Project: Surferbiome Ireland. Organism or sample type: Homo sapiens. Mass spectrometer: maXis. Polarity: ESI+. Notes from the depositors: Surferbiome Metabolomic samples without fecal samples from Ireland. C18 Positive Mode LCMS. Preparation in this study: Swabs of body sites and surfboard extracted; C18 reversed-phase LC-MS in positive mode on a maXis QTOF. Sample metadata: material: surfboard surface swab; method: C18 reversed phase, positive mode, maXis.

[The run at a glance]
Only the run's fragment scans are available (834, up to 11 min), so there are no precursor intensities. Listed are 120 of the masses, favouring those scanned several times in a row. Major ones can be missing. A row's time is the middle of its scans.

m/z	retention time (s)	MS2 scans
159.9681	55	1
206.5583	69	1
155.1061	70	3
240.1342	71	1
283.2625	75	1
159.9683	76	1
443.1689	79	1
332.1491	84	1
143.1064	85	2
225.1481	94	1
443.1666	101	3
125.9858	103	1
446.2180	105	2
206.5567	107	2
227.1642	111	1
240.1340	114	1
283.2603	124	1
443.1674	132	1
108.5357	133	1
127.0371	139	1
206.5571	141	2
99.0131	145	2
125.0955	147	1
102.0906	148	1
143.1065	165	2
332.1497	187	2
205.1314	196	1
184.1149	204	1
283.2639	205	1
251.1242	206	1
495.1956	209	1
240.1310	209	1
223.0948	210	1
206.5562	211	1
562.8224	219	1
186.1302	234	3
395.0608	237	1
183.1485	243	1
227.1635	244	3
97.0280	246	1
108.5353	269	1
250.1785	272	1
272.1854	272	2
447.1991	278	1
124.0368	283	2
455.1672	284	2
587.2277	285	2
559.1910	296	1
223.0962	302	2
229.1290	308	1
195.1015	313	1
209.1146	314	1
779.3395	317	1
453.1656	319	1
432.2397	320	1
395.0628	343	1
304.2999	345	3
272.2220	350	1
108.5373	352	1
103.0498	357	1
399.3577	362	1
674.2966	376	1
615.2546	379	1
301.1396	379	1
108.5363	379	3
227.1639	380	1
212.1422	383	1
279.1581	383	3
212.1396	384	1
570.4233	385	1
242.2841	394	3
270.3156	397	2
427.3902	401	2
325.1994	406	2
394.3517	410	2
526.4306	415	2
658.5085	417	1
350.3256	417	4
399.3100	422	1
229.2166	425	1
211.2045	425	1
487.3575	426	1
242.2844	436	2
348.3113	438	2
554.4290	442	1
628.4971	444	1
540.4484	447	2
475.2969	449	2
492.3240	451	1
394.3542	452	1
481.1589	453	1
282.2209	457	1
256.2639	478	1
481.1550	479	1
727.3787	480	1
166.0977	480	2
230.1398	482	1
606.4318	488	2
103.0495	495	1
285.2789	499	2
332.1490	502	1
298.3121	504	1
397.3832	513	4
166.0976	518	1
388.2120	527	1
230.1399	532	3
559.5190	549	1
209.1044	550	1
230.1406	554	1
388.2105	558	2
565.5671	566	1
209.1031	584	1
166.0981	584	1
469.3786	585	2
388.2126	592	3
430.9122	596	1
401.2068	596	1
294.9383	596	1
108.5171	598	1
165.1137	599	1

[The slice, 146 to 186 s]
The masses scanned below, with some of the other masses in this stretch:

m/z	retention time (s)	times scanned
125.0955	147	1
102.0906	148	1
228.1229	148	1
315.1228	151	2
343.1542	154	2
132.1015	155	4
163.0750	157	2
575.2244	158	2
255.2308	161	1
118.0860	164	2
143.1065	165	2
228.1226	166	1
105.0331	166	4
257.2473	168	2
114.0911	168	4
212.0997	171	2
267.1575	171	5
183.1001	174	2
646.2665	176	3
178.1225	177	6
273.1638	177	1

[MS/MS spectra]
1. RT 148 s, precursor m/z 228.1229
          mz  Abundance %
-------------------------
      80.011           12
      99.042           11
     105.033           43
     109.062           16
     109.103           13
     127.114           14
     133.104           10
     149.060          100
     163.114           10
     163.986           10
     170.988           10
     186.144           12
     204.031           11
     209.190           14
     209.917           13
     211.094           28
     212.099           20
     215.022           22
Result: The ion is C11H18NO4+.

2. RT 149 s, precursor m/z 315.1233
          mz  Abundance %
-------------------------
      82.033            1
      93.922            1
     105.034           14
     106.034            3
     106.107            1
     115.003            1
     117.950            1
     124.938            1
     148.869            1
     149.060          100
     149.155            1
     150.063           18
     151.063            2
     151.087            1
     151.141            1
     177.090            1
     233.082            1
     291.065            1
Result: Likely formula C18H18O5 ([M+H]+, ion C18H19O5+). A better scan would help confirm this.
Candidates for C18H18O5 [M+H]+, with the chance of each:
  Diethylene glycol dibenzoate, O=C(OCCOCCOC(=O)c1ccccc1)c1ccccc1 17%
  other 83%
Peaks:
  105.034 C7H5O+
  149.060 C9H9O2+ (C9H10O3 lost)

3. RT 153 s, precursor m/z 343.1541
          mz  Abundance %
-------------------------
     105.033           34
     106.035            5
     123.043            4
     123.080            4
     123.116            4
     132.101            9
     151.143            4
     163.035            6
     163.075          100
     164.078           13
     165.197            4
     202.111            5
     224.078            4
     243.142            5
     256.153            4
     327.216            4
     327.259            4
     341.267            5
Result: Tentatively Di(propylene glycol) dibenzoate, CC(COCC(C)OC(=O)c1ccccc1)OC(=O)c1ccccc1 (C20H22O5, [M+H]+). A better scan would help confirm this.
Candidates for C20H22O5 [M+H]+, with the chance of each:
  Di(propylene glycol) dibenzoate, CC(COCC(C)OC(=O)c1ccccc1)OC(=O)c1ccccc1 50%
  3-(3-benzoyloxypropoxy)propyl benzoate, O=C(OCCCOCCCOC(=O)c1ccccc1)c1ccccc1 7%
  2-(2-benzoyloxypropoxy)propyl benzoate, CC(COC(=O)c1ccccc1)OCC(C)OC(=O)c1ccccc1 7%
  other 36%
Peaks:
  105.033 C7H5O+
  123.080 C8H11O+
  123.116 C9H15+
  163.075 C10H11O2+ (C10H12O3 lost)

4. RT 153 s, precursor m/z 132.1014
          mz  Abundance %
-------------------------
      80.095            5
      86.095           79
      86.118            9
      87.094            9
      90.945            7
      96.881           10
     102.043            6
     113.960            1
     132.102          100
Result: Ion formula probably C6H14NO2+. A better scan would help confirm this.

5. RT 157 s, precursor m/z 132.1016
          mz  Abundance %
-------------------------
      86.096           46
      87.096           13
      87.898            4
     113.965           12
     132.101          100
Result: [M+H]+ of C6H13NO2; a weak lead is Leucine, CC(C)CC(N)C(=O)O or something close to it. Likely class: Carboxylic acids and derivatives.
Peaks:
  86.096 C5H12N+ (CH2O2 lost)
  132.101 precursor

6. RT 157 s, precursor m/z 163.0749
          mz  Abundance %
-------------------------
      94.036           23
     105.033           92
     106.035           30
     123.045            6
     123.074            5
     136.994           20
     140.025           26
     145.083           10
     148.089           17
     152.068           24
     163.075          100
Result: The ion is C10H11O2+. A better scan would help confirm this.

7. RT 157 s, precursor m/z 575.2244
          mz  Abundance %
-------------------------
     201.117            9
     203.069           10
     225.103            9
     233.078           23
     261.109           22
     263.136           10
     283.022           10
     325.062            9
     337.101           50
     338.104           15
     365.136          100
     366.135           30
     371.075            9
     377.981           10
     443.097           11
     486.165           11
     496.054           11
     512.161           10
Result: Likely formula C31H36O9 ([M+Na]+, ion C31H36NaO9+). A better scan would help confirm this.
Peaks:
  203.069 C12H11O3+
  233.078 C11H14NaO4+
  261.109 C13H18NaO4+
  365.136 C20H22NaO5+

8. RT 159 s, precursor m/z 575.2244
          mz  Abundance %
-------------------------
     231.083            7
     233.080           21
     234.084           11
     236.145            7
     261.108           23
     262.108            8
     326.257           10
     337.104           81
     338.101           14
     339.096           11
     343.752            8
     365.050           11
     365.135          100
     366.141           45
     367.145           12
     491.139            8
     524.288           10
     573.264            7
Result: Formula candidates: C28H35N2O11+, score 0.08. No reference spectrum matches.

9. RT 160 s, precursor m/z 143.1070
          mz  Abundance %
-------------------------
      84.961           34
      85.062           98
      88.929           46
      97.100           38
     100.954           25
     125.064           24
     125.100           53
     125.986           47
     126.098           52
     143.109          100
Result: Mass differences fit CH2O2 to 97.100. Low-mass fragments fit 97.100 C7H13+. Formula: undetermined. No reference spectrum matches.

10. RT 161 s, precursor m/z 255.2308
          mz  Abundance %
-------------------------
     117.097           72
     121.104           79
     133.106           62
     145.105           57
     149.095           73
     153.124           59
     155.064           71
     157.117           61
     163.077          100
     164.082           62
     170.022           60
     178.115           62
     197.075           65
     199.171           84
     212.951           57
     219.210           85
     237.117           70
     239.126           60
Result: Mass differences fit 2 H2O to 219.210. Formula: undetermined. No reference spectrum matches.

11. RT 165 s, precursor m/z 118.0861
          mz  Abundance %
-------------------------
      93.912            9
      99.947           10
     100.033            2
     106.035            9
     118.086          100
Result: Ion formula probably C5H12NO2+. A better scan would help confirm this.

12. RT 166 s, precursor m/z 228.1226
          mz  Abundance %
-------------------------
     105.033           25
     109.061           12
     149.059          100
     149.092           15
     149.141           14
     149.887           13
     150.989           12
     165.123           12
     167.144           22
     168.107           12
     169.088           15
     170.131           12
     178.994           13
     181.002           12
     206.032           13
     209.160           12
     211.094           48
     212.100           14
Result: Ion formula probably C11H18NO4+.

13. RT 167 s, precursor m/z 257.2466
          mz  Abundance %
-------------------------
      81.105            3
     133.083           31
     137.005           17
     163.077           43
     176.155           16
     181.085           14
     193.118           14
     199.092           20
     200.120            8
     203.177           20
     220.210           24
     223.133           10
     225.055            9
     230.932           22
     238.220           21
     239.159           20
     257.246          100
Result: Ion formula probably C16H33O2+. A better scan would help confirm this. Some main peaks are unassigned, so the spectrum may be mixed.

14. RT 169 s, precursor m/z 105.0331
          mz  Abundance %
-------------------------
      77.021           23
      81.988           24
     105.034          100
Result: Ion formula probably C7H5O+. May be an in-source fragment.

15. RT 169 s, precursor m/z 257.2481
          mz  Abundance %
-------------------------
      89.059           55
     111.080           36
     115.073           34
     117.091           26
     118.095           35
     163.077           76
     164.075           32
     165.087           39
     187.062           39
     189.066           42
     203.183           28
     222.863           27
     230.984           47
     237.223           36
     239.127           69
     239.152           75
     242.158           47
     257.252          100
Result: Low-mass fragments fit 89.059 C4H9O2+. Formula: undetermined. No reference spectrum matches.

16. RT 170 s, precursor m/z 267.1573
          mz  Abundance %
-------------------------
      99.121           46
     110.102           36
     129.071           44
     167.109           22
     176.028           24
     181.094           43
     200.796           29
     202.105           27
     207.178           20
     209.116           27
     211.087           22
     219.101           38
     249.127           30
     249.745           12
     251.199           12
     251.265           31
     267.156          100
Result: Ion formula probably C13H24NaO4+. A better scan would help confirm this. Some main peaks are unassigned, so the spectrum may be mixed.

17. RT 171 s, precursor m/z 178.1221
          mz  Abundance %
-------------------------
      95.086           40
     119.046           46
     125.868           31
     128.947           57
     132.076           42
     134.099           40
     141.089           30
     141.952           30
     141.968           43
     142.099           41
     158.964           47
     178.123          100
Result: Ion formula probably C11H16NO+. This spectrum alone may not be enough to confirm it. Some main peaks are unassigned, so the spectrum may be mixed.

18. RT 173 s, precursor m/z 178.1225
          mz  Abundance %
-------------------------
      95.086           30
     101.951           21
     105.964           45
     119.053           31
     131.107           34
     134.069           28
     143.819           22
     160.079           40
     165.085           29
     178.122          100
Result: Ion formula probably C11H16NO+. This spectrum alone may not be enough to confirm it. Some main peaks are unassigned, so the spectrum may be mixed.

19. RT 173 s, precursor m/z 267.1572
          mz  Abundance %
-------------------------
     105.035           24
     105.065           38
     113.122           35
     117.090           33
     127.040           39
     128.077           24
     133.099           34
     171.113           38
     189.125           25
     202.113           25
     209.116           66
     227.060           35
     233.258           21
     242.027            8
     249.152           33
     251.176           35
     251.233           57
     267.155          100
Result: Ion formula probably C13H24NaO4+.

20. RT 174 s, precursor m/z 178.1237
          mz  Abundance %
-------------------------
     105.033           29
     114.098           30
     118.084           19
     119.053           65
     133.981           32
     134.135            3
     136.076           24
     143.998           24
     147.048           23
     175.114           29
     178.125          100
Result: Mass differences fit C3H6 to 136.076. Low-mass fragments fit 136.076 C8H10NO+. Formula: undetermined. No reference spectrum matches.

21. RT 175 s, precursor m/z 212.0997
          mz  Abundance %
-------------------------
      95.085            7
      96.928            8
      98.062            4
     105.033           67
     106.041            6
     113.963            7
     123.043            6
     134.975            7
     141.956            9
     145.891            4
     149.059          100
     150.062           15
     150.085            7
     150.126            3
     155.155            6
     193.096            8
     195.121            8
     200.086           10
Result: Formula: undetermined. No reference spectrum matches.

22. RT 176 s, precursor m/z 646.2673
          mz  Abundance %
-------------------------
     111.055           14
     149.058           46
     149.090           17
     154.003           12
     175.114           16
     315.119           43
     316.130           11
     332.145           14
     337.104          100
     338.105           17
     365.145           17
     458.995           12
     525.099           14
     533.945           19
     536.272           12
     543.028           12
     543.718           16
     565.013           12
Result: Ion formula probably C36H40NO10+. Another ion of the same compound would help confirm this.

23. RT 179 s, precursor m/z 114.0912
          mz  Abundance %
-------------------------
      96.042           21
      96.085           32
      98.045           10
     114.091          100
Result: The ion is C6H12NO+.

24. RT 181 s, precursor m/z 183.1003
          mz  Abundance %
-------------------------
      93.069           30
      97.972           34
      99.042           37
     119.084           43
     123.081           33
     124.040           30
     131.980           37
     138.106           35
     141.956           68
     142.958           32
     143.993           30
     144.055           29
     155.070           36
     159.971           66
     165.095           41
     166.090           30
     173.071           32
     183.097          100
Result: Mass differences fit CH2O2 + H2O to 119.084. Low-mass fragments fit 124.040 C6H6NO2+. Formula: undetermined. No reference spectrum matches.

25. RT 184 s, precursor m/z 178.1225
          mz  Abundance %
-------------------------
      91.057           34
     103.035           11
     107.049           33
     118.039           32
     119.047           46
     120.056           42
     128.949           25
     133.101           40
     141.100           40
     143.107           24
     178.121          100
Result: Ion formula probably C11H16NO+.

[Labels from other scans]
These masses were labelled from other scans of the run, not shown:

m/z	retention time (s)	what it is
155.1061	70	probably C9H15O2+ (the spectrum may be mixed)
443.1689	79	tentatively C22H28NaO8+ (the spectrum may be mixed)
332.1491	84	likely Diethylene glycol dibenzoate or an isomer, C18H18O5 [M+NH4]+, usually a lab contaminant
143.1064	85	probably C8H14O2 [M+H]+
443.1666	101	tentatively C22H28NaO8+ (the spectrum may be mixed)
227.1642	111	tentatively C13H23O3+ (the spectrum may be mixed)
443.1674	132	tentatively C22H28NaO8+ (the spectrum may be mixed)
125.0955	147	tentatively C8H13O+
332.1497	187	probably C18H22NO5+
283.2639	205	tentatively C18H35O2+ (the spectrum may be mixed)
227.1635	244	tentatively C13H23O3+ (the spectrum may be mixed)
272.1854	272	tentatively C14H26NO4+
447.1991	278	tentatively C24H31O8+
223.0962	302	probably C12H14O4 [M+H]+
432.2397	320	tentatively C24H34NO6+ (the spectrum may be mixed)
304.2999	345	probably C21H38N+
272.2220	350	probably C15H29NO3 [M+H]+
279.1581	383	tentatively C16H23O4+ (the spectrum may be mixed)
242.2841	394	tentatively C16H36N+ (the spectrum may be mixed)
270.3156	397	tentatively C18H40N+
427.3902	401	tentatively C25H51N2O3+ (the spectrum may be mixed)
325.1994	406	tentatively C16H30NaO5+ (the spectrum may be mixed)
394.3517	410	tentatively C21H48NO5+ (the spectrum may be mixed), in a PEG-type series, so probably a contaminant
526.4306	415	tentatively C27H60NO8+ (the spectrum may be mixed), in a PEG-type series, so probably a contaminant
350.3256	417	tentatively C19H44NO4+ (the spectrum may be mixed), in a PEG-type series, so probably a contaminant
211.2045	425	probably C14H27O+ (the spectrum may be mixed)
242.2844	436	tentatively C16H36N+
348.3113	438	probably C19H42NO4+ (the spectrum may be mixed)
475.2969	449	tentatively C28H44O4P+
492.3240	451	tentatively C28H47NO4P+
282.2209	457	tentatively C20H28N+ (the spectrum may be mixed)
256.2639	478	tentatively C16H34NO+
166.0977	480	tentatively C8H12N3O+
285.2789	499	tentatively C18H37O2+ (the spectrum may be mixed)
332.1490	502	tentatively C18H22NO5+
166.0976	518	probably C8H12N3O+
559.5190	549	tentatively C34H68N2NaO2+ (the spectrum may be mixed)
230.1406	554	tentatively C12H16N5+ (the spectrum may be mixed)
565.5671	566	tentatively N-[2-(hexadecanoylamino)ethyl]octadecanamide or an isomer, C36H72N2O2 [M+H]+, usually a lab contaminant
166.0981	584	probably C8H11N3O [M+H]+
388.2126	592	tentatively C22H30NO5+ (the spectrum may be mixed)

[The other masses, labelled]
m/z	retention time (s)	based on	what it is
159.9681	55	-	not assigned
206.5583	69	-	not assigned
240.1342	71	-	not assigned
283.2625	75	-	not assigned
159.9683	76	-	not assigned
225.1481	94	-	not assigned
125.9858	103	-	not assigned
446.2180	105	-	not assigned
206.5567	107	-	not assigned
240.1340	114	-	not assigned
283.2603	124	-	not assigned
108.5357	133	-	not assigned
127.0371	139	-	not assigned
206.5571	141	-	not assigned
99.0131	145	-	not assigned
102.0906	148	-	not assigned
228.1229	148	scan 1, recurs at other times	probably C11H18NO4+ (perhaps background, or a peak's tail)
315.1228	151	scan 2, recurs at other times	probably C18H18O5 [M+H]+ (perhaps background, or a peak's tail)
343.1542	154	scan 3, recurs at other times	tentatively Di(propylene glycol) dibenzoate, C20H22O5 [M+H]+, usually a lab contaminant (perhaps background, or a peak's tail)
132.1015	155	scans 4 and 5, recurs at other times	tentatively Leucine or an isomer, C6H13NO2 [M+H]+ (perhaps background, or a peak's tail)
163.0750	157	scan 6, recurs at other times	probably C10H11O2+ (perhaps background, or a peak's tail)
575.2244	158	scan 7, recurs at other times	probably C31H36O9 [M+Na]+ (perhaps background, or a peak's tail)
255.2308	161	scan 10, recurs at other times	not assigned (perhaps background, or a peak's tail)
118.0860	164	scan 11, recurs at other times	tentatively C5H12NO2+ (perhaps background, or a peak's tail)
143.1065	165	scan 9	not assigned
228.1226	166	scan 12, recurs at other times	tentatively C11H18NO4+ (perhaps background, or a peak's tail)
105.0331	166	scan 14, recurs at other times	tentatively C7H5O+ (perhaps background, or a peak's tail)
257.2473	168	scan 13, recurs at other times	tentatively C16H33O2+ (the spectrum may be mixed) (perhaps background, or a peak's tail)
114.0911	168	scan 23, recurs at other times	probably C6H12NO+ (perhaps background, or a peak's tail)
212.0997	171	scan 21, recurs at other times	not assigned (perhaps background, or a peak's tail)
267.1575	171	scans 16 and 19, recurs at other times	tentatively C13H24NaO4+ (the spectrum may be mixed) (perhaps background, or a peak's tail)
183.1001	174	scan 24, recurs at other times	not assigned (perhaps background, or a peak's tail)
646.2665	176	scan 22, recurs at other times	tentatively C36H40NO10+ (perhaps background, or a peak's tail)
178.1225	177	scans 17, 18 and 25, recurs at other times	tentatively C11H16NO+ (the spectrum may be mixed) (perhaps background, or a peak's tail)
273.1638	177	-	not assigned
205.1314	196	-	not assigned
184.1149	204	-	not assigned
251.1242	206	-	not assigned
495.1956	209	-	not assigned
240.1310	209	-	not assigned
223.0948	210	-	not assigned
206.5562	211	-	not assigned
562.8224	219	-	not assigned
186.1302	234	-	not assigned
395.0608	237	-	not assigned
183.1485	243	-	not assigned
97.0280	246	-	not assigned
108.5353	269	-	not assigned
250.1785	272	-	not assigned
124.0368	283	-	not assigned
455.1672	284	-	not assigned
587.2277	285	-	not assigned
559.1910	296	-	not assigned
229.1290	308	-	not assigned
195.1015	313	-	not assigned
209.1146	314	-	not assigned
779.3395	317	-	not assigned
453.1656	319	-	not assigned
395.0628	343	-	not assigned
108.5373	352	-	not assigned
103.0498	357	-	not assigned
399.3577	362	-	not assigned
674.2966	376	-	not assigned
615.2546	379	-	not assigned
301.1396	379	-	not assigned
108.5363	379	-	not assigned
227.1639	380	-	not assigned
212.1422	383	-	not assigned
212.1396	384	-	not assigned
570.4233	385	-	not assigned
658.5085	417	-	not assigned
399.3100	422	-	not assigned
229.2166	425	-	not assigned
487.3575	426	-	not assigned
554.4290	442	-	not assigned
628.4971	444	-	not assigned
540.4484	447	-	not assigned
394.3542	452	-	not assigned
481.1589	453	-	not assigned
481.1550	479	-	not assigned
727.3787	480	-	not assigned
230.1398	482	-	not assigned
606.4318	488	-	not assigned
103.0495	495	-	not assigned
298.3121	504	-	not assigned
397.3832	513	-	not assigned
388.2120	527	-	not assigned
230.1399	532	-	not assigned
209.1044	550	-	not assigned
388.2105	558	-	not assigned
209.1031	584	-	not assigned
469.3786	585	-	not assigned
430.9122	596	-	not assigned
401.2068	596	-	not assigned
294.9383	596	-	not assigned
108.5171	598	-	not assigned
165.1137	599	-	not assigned